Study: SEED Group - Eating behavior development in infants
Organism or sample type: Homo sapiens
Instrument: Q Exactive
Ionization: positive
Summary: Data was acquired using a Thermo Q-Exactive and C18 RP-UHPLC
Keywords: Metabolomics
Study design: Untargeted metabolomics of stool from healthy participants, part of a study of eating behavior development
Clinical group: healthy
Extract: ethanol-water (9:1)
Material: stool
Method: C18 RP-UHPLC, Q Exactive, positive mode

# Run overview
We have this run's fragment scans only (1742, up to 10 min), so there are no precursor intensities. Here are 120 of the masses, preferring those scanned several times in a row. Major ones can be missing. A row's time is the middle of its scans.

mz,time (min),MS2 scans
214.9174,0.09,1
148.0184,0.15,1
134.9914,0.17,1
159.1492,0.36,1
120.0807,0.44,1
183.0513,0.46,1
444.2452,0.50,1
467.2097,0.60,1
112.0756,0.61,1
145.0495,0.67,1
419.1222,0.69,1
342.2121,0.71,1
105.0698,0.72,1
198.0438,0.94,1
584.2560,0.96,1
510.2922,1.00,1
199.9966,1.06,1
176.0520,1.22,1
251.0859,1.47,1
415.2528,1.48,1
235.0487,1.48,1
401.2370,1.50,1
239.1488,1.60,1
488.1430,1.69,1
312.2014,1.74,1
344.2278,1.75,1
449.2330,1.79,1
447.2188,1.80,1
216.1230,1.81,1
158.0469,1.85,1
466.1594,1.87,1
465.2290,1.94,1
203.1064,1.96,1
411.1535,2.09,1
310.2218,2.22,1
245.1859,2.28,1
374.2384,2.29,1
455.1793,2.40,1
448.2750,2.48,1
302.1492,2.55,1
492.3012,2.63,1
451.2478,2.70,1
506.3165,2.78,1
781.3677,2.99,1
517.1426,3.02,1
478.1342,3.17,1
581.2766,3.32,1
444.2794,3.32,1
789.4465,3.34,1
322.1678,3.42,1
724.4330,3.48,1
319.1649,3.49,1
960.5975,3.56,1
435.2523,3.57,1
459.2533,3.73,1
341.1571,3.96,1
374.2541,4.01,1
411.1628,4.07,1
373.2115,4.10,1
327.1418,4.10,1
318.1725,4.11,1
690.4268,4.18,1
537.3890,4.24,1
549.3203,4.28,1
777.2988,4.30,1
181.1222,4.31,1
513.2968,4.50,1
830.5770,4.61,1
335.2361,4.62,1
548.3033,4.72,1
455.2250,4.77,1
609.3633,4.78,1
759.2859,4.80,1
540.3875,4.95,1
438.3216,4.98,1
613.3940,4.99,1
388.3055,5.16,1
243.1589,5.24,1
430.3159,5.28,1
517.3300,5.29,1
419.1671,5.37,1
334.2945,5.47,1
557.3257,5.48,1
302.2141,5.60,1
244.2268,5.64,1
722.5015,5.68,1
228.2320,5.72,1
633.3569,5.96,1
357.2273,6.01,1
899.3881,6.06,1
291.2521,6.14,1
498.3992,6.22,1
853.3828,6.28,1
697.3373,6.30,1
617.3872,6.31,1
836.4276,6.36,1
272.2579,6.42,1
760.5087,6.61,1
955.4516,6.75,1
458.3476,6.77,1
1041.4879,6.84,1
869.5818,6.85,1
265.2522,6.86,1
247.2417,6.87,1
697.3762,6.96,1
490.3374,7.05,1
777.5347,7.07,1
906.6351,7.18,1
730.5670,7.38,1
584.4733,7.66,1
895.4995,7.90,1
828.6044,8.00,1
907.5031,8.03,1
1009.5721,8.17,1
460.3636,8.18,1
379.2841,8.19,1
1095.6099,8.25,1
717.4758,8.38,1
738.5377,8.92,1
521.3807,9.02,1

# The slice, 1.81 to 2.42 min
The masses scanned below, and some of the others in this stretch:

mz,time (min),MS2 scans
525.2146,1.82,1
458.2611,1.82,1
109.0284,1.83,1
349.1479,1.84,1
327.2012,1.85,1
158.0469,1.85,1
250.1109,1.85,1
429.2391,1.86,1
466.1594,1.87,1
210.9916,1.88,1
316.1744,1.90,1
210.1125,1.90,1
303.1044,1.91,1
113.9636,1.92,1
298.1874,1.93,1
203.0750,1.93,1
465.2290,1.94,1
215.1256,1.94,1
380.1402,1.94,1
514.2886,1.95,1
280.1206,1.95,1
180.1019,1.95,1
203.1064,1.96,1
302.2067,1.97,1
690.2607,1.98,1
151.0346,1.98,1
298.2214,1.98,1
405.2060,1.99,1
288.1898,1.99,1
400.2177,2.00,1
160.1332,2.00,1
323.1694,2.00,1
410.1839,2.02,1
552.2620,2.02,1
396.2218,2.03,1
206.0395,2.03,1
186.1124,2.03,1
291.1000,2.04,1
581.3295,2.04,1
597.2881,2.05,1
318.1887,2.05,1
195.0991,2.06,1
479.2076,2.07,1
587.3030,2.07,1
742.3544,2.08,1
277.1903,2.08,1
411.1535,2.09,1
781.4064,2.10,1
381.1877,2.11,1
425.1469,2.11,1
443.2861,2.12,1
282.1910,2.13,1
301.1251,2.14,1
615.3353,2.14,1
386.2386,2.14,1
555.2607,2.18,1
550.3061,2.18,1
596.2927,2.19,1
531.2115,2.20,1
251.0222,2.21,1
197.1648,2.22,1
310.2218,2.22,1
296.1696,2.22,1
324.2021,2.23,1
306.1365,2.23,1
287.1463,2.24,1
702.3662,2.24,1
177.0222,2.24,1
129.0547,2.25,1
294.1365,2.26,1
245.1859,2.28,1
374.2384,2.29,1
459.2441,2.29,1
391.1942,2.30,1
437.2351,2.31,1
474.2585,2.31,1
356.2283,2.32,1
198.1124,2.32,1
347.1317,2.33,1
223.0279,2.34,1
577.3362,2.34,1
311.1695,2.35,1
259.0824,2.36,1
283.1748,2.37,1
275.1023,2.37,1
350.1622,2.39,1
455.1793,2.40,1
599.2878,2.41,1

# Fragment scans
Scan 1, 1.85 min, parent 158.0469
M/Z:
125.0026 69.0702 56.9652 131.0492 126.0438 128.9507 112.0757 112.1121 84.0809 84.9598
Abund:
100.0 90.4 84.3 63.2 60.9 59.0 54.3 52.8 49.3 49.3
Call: Small ions: 69.0702 C5H9+.

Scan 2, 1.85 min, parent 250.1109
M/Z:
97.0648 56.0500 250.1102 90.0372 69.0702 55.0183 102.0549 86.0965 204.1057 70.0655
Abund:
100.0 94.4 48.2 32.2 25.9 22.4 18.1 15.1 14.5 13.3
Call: C10H20NO4S+; most likely C10H19NO4S as [M+H]+. No structure assigned.
Fragment ions: 55.0183 C3H3O+; 56.0500 C3H6N+; 69.0702 C5H9+; 70.0655 C4H8N+; 86.0965 C5H12N+; 90.0372 C3H8NS+; 97.0648 C6H9O+; 102.0549 C4H8NO2+; 204.1057 C9H18NO2S+ (CH2O2 lost); 250.1102 C10H20NO4S+ (precursor)
Ranked candidates for C10H19NO4S [M+H]+: 0.17 6-(3-amino-3-carboxypropyl)sulfanylhexanoic acid, NC(CCSCCCCCC(=O)O)C(=O)O; 0.83 not listed

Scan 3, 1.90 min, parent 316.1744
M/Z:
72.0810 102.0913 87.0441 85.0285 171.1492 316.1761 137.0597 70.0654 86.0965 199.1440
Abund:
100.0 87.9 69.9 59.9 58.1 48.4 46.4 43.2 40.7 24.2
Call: Level 3: CAR 8:2;O2 | C15H25NO6 | [M+H]+. The places of the oxygens and of any double bond are not determined.
Fragment ions: 70.0654 C4H8N+; 72.0810 C4H10N+; 85.0285 C4H5O2+; 86.0965 C5H12N+; 87.0441 C4H7O2+; 102.0913 C5H12NO+; 137.0597 C8H9O2+; 316.1761 C15H26NO6+ (precursor)

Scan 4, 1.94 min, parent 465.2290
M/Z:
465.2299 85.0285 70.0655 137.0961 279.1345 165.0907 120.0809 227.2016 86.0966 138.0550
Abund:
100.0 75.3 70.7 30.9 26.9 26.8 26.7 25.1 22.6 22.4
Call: Small ions: 138.0550 C7H8NO2+, 137.0961 C9H13O+, 120.0809 C8H10N+, 86.0966 C5H12N+, 85.0285 C4H5O2+, 70.0655 C4H8N+.

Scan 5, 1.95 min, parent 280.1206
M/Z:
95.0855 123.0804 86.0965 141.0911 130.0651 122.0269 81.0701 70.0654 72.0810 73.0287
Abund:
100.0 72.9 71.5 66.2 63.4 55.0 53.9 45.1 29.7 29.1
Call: C11H22NO5S+; most likely C11H21NO5S as [M+H]+. No structure assigned.
Fragment ions: 70.0654 C4H8N+; 72.0810 C4H10N+; 73.0287 C3H5O2+; 81.0701 C6H9+; 86.0965 C5H12N+; 95.0855 C7H11+; 122.0269 C3H8NO2S+; 123.0804 C8H11O+; 130.0651 C9H8N+; 141.0911 C8H13O2+
Ranked candidates for C11H21NO5S [M+H]+: 0.08 CCCC(O)CC(CC(=O)O)SCC(N)C(=O)O (in silico); 0.03 CCCCC(O)C(CC(=O)O)SCC(N)C(=O)O (in silico); 0.89 not listed

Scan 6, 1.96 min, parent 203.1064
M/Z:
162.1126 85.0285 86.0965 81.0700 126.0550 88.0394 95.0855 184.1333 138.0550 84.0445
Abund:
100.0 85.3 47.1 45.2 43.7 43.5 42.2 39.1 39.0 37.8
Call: Small ions: 95.0855 C7H11+, 86.0965 C5H12N+, 85.0285 C4H5O2+, 81.0700 C6H9+.

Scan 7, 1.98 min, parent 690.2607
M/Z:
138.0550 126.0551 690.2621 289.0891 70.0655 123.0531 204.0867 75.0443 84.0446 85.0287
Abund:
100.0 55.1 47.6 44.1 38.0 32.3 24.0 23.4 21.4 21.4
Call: Tentative composition C29H41N5NaO13+. This ion alone may not settle the call.
Fragment ions: 70.0655 C4H8N+; 75.0443 C3H7O2+; 84.0446 C4H6NO+; 85.0287 C4H5O2+; 123.0531 C4H8N2NaO+; 126.0551 C6H8NO2+; 138.0550 C7H8NO2+; 204.0867 C8H14NO5+; 289.0891 C10H18NaO8+; 690.2621 C29H41N5NaO13+ (precursor)

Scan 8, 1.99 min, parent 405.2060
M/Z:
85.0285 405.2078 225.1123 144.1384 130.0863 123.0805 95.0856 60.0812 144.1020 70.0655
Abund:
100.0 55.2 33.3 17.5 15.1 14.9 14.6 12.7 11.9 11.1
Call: Small ions: 144.1384 C8H18NO+, 144.1020 C7H14NO2+, 130.0863 C6H12NO2+, 123.0805 C8H11O+, 95.0856 C7H11+, 85.0285 C4H5O2+, 70.0655 C4H8N+, 60.0812 C3H10N+.

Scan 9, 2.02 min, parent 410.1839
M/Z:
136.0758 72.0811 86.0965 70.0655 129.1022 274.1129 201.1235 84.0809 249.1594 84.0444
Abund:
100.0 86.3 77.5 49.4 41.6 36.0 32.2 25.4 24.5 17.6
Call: Small ions: 136.0758 C8H10NO+, 129.1022 C6H13N2O+, 86.0965 C5H12N+, 84.0809 C5H10N+, 84.0444 C4H6NO+, 72.0811 C4H10N+, 70.0655 C4H8N+. Ranked ion formulas (unconfirmed): C20H29ClN3O4+ 0.18.

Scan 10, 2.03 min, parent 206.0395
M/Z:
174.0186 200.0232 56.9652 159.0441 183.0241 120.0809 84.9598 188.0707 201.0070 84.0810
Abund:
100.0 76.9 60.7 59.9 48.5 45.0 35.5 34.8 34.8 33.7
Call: Not annotated.

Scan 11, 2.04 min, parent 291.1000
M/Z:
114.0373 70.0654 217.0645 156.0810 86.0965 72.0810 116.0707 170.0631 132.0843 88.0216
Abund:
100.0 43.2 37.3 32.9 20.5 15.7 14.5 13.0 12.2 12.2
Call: C11H19N2O5S+; most likely C11H18N2O5S as [M+H]+. No structure assigned. Class: Carboxylic acids and derivatives.
Fragment ions: 70.0654 C4H8N+; 72.0810 C4H10N+; 86.0965 C5H12N+; 88.0216 C3H6NS+; 114.0373 C5H8NS+; 116.0707 C5H10NO2+; 132.0843 C6H14NS+; 156.0810 C11H10N+; 170.0631 C8H12NOS+; 217.0645 C8H13N2O3S+ (C3H6O2 lost)

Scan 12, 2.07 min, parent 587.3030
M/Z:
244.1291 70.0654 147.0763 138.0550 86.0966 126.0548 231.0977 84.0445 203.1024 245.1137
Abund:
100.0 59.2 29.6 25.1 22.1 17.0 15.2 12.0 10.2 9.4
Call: Tentative composition C25H43N6O10+.
Fragment ions: 70.0654 C4H8N+; 84.0445 C4H6NO+; 86.0966 C5H12N+; 126.0548 C6H8NO2+; 138.0550 C7H8NO2+; 147.0763 C5H11N2O3+; 203.1024 C8H15N2O4+; 231.0977 C9H15N2O5+; 244.1291 C10H18N3O4+

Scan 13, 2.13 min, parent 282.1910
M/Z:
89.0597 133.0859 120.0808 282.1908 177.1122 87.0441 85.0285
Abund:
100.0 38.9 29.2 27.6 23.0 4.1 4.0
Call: The ion is C12H28NO6+.
Fragment ions: 85.0285 C4H5O2+; 87.0441 C4H7O2+; 89.0597 C4H9O2+; 177.1122 C8H17O4+; 282.1908 C12H28NO6+ (precursor)

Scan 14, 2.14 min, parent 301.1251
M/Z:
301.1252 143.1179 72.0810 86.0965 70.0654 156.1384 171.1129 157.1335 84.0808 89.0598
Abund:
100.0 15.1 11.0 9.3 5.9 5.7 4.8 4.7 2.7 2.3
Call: Small ions: 89.0598 C4H9O2+, 86.0965 C5H12N+, 84.0808 C5H10N+, 72.0810 C4H10N+, 70.0654 C4H8N+.

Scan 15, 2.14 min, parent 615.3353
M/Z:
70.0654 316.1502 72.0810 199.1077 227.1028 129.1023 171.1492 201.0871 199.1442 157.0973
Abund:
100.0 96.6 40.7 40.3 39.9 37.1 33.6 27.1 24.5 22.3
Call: Small ions: 171.1492 C9H19N2O+, 157.0973 C7H13N2O2+, 129.1023 C6H13N2O+, 72.0810 C4H10N+, 70.0654 C4H8N+. Ranked ion formulas (unconfirmed): C27H47N6O10+ 0.12.

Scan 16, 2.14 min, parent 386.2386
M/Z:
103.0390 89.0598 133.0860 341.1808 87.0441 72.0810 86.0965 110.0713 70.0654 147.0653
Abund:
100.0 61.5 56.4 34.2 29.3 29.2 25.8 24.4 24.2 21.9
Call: Neutral losses: C2H7N to 341.1808. Small ions: 147.0653 C6H11O4+, 110.0713 C5H8N3+, 103.0390 C4H7O3+, 89.0598 C4H9O2+, 87.0441 C4H7O2+, 86.0965 C5H12N+, 72.0810 C4H10N+, 70.0654 C4H8N+. Ranked ion formulas (unconfirmed): C16H36NO9+ 0.24.

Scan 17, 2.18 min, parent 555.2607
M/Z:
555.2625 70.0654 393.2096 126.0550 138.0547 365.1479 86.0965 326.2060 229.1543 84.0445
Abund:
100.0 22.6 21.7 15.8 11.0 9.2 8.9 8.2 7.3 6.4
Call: Neutral losses: C6H10O5 to 393.2096. Small ions: 138.0547 C7H8NO2+, 126.0550 C6H8NO2+, 86.0965 C5H12N+, 84.0445 C4H6NO+, 70.0654 C4H8N+.

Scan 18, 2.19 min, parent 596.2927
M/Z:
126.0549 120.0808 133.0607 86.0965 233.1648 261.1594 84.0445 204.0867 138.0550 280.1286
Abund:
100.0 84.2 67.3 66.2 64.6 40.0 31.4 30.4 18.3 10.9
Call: C27H42N5O10+; most likely C27H41N5O10 as [M+H]+. No structure assigned.
Fragment ions: 84.0445 C4H6NO+; 86.0965 C5H12N+; 120.0808 C8H10N+; 126.0549 C6H8NO2+; 133.0607 C4H9N2O3+; 138.0550 C7H8NO2+; 204.0867 C8H14NO5+; 233.1648 C14H21N2O+; 261.1594 C15H21N2O2+; 280.1286 C13H18N3O4+
Ranked candidates for C27H41N5O10 [M+H]+: 0.05 CC(=O)NC1C(NC(=O)CC(NC(=O)C(Cc2ccccc2)NC(=O)C(N)CC(C)C)C(=O)O)OC(CO)C(O)C1O (in silico); 0.05 CC(=O)NC1C(NC(=O)CC(NC(=O)C(CC(C)C)NC(=O)C(N)Cc2ccccc2)C(=O)O)OC(CO)C(O)C1O (in silico); 0.04 CCC(C)C(NC(=O)C(N)Cc1ccccc1)C(=O)NC(CC(=O)NC1OC(CO)C(O)C(O)C1NC(C)=O)C(=O)O (in silico); 0.86 not listed

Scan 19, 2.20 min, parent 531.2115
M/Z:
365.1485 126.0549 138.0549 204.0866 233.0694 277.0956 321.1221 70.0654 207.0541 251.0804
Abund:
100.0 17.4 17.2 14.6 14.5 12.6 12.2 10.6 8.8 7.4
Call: Small ions: 138.0549 C7H8NO2+, 126.0549 C6H8NO2+, 70.0654 C4H8N+. Ranked ion formulas (unconfirmed): C22H35N4O9S+ 0.11.

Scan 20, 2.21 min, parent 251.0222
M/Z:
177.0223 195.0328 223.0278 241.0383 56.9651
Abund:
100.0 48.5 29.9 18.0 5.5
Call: Reads as calcium adduct ion (CaC10H11O5+).

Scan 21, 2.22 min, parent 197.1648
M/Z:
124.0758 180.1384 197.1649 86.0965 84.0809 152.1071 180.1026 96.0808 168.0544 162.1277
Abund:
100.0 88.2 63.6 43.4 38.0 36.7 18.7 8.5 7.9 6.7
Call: The ion is C11H21N2O+.
Fragment ions: 84.0809 C5H10N+; 86.0965 C5H12N+; 96.0808 C6H10N+; 124.0758 C7H10NO+ (C4H11N lost); 152.1071 C9H14NO+ (C2H7N lost); 162.1277 C11H16N+ (H2O + NH3 lost); 180.1384 C11H18NO+ (NH3 lost); 197.1649 C11H21N2O+ (precursor)

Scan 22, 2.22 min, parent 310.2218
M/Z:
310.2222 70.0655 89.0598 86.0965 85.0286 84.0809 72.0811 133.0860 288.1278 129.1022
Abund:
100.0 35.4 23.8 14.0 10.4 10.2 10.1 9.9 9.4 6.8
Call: Tentative composition C14H32NO6+. This scan alone may not settle the call.
Fragment ions: 70.0655 C4H8N+; 72.0811 C4H10N+; 84.0809 C5H10N+; 85.0286 C4H5O2+; 86.0965 C5H12N+; 89.0598 C4H9O2+; 310.2222 C14H32NO6+ (precursor)

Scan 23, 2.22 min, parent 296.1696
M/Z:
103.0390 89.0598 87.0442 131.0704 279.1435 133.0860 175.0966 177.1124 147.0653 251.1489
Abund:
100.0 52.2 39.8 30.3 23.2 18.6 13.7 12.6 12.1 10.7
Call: [M+NH4]+ of C12H22O7; best candidate, uncertain: 1,4,7,10,13,16-hexaoxacyclooctadecan-2-one, O=C1COCCOCCOCCOCCOCCO1.
Fragment ions: 87.0442 C4H7O2+; 89.0598 C4H9O2+; 103.0390 C4H7O3+; 131.0704 C6H11O3+; 147.0653 C6H11O4+; 175.0966 C8H15O4+; 177.1124 C8H17O4+; 251.1489 C11H23O6+ (CH3NO lost); 279.1435 C12H23O7+ (NH3 lost)
Ranked candidates for C12H22O7 [M+NH4]+: 0.66 1,4,7,10,13,16-hexaoxacyclooctadecan-2-one, O=C1COCCOCCOCCOCCOCCO1; 0.34 not listed

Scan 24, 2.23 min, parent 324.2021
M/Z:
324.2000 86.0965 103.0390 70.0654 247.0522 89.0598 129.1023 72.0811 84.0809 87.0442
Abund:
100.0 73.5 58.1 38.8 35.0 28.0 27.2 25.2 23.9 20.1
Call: Small ions: 129.1023 C6H13N2O+, 103.0390 C4H7O3+, 89.0598 C4H9O2+, 87.0442 C4H7O2+, 86.0965 C5H12N+, 84.0809 C5H10N+, 72.0811 C4H10N+, 70.0654 C4H8N+. Ranked ion formulas (unconfirmed): C14H30NO7+ 0.20.

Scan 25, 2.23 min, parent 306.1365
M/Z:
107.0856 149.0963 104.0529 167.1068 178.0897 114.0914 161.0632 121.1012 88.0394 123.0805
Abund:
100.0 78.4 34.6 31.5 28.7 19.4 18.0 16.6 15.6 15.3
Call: C13H24NO5S+; most likely C13H23NO5S as [M+H]+. No structure assigned. This scan alone may not settle the call.
Fragment ions: 88.0394 C3H6NO2+; 104.0529 C4H10NS+; 107.0856 C8H11+; 114.0914 C6H12NO+; 121.1012 C9H13+; 123.0805 C8H11O+; 149.0963 C10H13O+; 161.0632 C7H13O2S+; 167.1068 C10H15O2+; 178.0897 C7H16NO2S+

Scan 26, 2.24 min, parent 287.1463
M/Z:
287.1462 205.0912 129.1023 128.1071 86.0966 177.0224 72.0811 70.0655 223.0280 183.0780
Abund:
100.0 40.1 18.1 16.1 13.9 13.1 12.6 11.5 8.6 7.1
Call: Small ions: 129.1023 C6H13N2O+, 128.1071 C7H14NO+, 86.0966 C5H12N+, 72.0811 C4H10N+, 70.0655 C4H8N+.

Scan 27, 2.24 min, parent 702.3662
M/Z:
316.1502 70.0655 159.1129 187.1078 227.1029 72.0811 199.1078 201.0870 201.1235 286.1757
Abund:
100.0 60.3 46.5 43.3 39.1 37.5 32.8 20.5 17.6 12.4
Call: Tentative composition C30H52N7O12+.
Fragment ions: 70.0655 C4H8N+; 72.0811 C4H10N+; 159.1129 C7H15N2O2+; 187.1078 C8H15N2O3+; 199.1078 C9H15N2O3+; 201.0870 C8H13N2O4+; 201.1235 C9H17N2O3+; 227.1029 C10H15N2O4+; 286.1757 C13H24N3O4+; 316.1502 C13H22N3O6+

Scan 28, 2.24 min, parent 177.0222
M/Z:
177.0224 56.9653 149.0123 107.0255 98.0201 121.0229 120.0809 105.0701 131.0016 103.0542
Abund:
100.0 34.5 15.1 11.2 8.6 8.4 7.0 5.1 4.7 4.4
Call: No annotation.

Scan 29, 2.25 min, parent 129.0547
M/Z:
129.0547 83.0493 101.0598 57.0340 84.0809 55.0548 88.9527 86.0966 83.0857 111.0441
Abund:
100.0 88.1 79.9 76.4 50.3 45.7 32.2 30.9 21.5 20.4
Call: Neutral losses: H2O to 111.0441, CO to 101.0598, CH2O2 to 83.0493, C2H2O3 to 55.0548. Small ions: 111.0441 C6H7O2+, 101.0598 C5H9O2+, 83.0493 C5H7O+, 57.0340 C3H5O+, 55.0548 C4H7+.

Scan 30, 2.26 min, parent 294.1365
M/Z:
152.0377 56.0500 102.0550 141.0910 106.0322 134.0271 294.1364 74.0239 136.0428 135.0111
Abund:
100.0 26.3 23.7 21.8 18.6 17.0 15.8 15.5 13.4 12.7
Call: C12H24NO5S+; most likely C12H23NO5S as [M+H]+. No structure assigned.
Fragment ions: 56.0500 C3H6N+; 74.0239 C2H4NO2+; 102.0550 C4H8NO2+; 106.0322 C3H8NOS+; 134.0271 C4H8NO2S+; 135.0111 C4H7O3S+; 136.0428 C4H10NO2S+; 141.0910 C8H13O2+; 152.0377 C4H10NO3S+; 294.1364 C12H24NO5S+ (precursor)

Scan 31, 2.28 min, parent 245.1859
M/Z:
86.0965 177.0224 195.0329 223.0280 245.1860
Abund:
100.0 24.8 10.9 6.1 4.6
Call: Tentatively Leucylleucine, CC(C)CC(N)C(=O)NC(CC(C)C)C(=O)O or a related isomer (C12H24N2O3, [M+H]+).
Fragment ions: 86.0965 C5H12N+; 245.1860 C12H25N2O3+ (precursor)

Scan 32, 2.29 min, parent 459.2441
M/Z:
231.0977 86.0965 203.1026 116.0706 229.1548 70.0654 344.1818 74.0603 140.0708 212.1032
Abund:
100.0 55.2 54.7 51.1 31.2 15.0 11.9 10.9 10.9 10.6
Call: C20H35N4O8+; most likely C20H34N4O8 as [M+H]+. No structure assigned.
Fragment ions: 70.0654 C4H8N+; 74.0603 C3H8NO+; 86.0965 C5H12N+; 116.0706 C5H10NO2+; 140.0708 C7H10NO2+; 203.1026 C8H15N2O4+; 212.1032 C9H14N3O3+; 229.1548 C11H21N2O3+; 231.0977 C9H15N2O5+; 344.1818 C15H26N3O6+
Ranked candidates for C20H34N4O8 [M+H]+: 0.06 CCC(C)C(NC(=O)C(CCC(=O)O)NC(=O)C(N)C(C)O)C(=O)N1CCCC1C(=O)O (in silico); 0.06 CC(C)CC(NC(=O)C(CCC(=O)O)NC(=O)C(N)C(C)O)C(=O)N1CCCC1C(=O)O (in silico); 0.88 not listed

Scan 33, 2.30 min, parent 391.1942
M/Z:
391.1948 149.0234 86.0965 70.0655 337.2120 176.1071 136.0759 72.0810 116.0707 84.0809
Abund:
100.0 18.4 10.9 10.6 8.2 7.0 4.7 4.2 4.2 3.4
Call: Small ions: 136.0759 C8H10NO+, 116.0707 C5H10NO2+, 86.0965 C5H12N+, 84.0809 C5H10N+, 72.0810 C4H10N+, 70.0655 C4H8N+.

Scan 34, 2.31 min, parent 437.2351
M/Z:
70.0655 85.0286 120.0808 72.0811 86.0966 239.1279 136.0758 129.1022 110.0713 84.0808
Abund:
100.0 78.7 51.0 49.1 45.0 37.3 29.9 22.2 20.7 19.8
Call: Small ions: 136.0758 C8H10NO+, 129.1022 C6H13N2O+, 120.0808 C8H10N+, 110.0713 C5H8N3+, 86.0966 C5H12N+, 85.0286 C4H5O2+, 84.0808 C5H10N+, 72.0811 C4H10N+, 70.0655 C4H8N+. Ranked ion formulas (unconfirmed): C16H33N6O8+ 0.15.

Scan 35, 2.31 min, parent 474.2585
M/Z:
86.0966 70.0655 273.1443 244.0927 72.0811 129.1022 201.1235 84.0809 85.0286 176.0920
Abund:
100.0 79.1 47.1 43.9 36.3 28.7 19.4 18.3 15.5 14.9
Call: Small ions: 129.1022 C6H13N2O+, 86.0966 C5H12N+, 85.0286 C4H5O2+, 84.0809 C5H10N+, 72.0811 C4H10N+, 70.0655 C4H8N+. Ranked ion formulas (unconfirmed): C25H36N3O6+ 0.08.

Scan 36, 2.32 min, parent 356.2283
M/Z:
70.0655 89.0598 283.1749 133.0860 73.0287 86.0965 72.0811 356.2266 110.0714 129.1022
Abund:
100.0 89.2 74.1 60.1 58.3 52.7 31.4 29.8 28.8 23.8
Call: Tentative composition C15H34NO8+. This ion alone may not settle the call.
Fragment ions: 70.0655 C4H8N+; 72.0811 C4H10N+; 73.0287 C3H5O2+; 86.0965 C5H12N+; 89.0598 C4H9O2+; 283.1749 C12H27O7+ (C3H7NO lost); 356.2266 C15H34NO8+ (precursor)

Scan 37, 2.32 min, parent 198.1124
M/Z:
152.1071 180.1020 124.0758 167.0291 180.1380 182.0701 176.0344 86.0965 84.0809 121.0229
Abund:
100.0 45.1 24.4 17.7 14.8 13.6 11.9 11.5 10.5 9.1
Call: The ion is C10H16NO3+.
Fragment ions: 84.0809 C5H10N+; 86.0965 C5H12N+; 124.0758 C7H10NO+ (C3H6O2 lost); 152.1071 C9H14NO+ (CH2O2 lost); 180.1020 C10H14NO2+ (H2O lost)

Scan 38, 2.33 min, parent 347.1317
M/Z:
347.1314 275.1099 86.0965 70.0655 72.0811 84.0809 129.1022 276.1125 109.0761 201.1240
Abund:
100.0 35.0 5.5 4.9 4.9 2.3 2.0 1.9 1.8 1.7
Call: Small ions: 129.1022 C6H13N2O+, 109.0761 C6H9N2+, 86.0965 C5H12N+, 84.0809 C5H10N+, 72.0811 C4H10N+, 70.0655 C4H8N+.

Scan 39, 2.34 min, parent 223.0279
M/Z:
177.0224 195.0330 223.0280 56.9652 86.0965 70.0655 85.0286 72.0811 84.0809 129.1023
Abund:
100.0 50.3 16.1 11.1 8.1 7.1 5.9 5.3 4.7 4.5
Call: Reads as calcium adduct ion (CaC9H11O4+).

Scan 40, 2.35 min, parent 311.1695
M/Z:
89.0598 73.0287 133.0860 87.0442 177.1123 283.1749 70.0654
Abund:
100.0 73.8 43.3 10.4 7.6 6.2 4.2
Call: [M+H]+ of C13H26O8; best candidate, uncertain: O=COCCOCCOCCOCCOCCOCCO.
Fragment ions: 73.0287 C3H5O2+; 87.0442 C4H7O2+; 89.0598 C4H9O2+; 177.1123 C8H17O4+; 283.1749 C12H27O7+ (CO lost)
Ranked candidates for C13H26O8 [M+H]+: 0.54 O=COCCOCCOCCOCCOCCOCCO; 0.05 O=C(O)CCOCCOCCOCCOCCOCCO; 0.41 not listed

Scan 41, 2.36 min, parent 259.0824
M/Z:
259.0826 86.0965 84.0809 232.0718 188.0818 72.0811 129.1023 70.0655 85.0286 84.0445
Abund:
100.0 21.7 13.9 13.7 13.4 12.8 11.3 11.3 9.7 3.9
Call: Tentative composition C12H11N4O3+. This scan alone may not settle the call.

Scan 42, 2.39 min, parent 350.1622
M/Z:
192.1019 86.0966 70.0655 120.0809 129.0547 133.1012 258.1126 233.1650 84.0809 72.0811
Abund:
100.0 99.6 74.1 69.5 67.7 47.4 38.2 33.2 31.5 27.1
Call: Small ions: 129.0547 C6H9O3+, 120.0809 C8H10N+, 86.0966 C5H12N+, 84.0809 C5H10N+, 72.0811 C4H10N+, 70.0655 C4H8N+. Ranked ion formulas (unconfirmed): C17H25N3O3P+ 0.39.

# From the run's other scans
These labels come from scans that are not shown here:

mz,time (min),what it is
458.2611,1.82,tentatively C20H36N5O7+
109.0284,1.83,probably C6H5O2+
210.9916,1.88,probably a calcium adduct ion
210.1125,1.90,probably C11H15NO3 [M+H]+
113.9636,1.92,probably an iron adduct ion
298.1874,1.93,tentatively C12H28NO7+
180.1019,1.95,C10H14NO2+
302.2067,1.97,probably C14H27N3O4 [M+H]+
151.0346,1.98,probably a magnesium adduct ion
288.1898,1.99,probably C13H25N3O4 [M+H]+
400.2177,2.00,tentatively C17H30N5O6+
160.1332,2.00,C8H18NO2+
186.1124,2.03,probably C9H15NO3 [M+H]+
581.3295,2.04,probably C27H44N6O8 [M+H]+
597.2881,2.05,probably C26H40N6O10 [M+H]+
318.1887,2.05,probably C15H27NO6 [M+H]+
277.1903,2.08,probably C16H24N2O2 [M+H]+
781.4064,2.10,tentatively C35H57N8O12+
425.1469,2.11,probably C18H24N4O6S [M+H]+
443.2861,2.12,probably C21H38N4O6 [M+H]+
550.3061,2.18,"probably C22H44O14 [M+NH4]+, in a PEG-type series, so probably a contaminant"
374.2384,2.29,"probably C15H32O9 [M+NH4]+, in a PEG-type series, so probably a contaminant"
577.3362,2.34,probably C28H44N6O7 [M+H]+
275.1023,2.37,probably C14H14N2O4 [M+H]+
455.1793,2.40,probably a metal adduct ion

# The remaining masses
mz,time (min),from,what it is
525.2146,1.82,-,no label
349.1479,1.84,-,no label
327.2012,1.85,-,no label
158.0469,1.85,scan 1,no label
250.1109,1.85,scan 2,probably C10H19NO4S [M+H]+
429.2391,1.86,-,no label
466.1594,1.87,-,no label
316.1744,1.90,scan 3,"CAR 8:2;O2, C15H25NO6 [M+H]+"
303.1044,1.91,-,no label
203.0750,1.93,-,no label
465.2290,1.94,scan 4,no label
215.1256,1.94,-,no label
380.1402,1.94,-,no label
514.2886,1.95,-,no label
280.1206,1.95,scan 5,probably C11H21NO5S [M+H]+
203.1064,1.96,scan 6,no label
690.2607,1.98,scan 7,tentatively C29H41N5NaO13+
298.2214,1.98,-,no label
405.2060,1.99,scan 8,no label
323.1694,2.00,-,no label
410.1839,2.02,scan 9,no label
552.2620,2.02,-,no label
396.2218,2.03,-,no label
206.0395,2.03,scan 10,no label
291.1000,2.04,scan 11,probably C11H18N2O5S [M+H]+
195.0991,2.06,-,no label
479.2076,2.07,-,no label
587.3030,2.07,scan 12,tentatively C25H43N6O10+
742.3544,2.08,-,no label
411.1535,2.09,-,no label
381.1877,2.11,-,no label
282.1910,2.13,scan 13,C12H28NO6+
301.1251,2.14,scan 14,no label
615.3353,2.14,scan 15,no label
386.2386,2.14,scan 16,no label
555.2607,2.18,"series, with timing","probably [M+Na]+ of the molecule that gives 550.3061 (C22H44O14), in a PEG-type series, so probably a contaminant"
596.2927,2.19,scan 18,probably C27H41N5O10 [M+H]+
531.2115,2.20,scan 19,no label
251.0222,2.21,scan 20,probably a calcium adduct ion
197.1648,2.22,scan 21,C11H21N2O+
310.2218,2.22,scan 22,tentatively C14H32NO6+
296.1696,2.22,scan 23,"tentatively 1,4,7,10,13,16-hexaoxacyclooctadecan-2-one, C12H22O7 [M+NH4]+, usually a lab contaminant"
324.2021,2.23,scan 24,no label
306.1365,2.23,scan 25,probably C13H23NO5S [M+H]+
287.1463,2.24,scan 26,no label
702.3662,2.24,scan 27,tentatively C30H52N7O12+
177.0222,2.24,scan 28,no label
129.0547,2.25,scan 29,no label
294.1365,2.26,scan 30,probably C12H23NO5S [M+H]+
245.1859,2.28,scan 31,"tentatively Leucylleucine or an isomer, C12H24N2O3 [M+H]+"
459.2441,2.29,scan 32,probably C20H34N4O8 [M+H]+
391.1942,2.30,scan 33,no label
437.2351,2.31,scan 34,no label
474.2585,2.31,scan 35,no label
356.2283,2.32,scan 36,tentatively C15H34NO8+
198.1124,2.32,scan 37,C10H16NO3+
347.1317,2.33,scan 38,no label
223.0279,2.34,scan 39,probably a calcium adduct ion
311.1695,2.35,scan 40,"tentatively O=COCCOCCOCCOCCOCCOCCO, C13H26O8 [M+H]+, usually a lab contaminant"
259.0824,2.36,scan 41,tentatively C12H11N4O3+
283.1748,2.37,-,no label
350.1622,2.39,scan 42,no label
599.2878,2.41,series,"probably an ethoxylated polymer, in a series with steps of C2H4O"

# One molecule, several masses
- At 2.18 min, 2 masses probably come from one molecule, C22H44O14, in a PEG-type series, so probably a contaminant: 550.3061 [M+NH4]+ and 555.2607 [M+Na]+.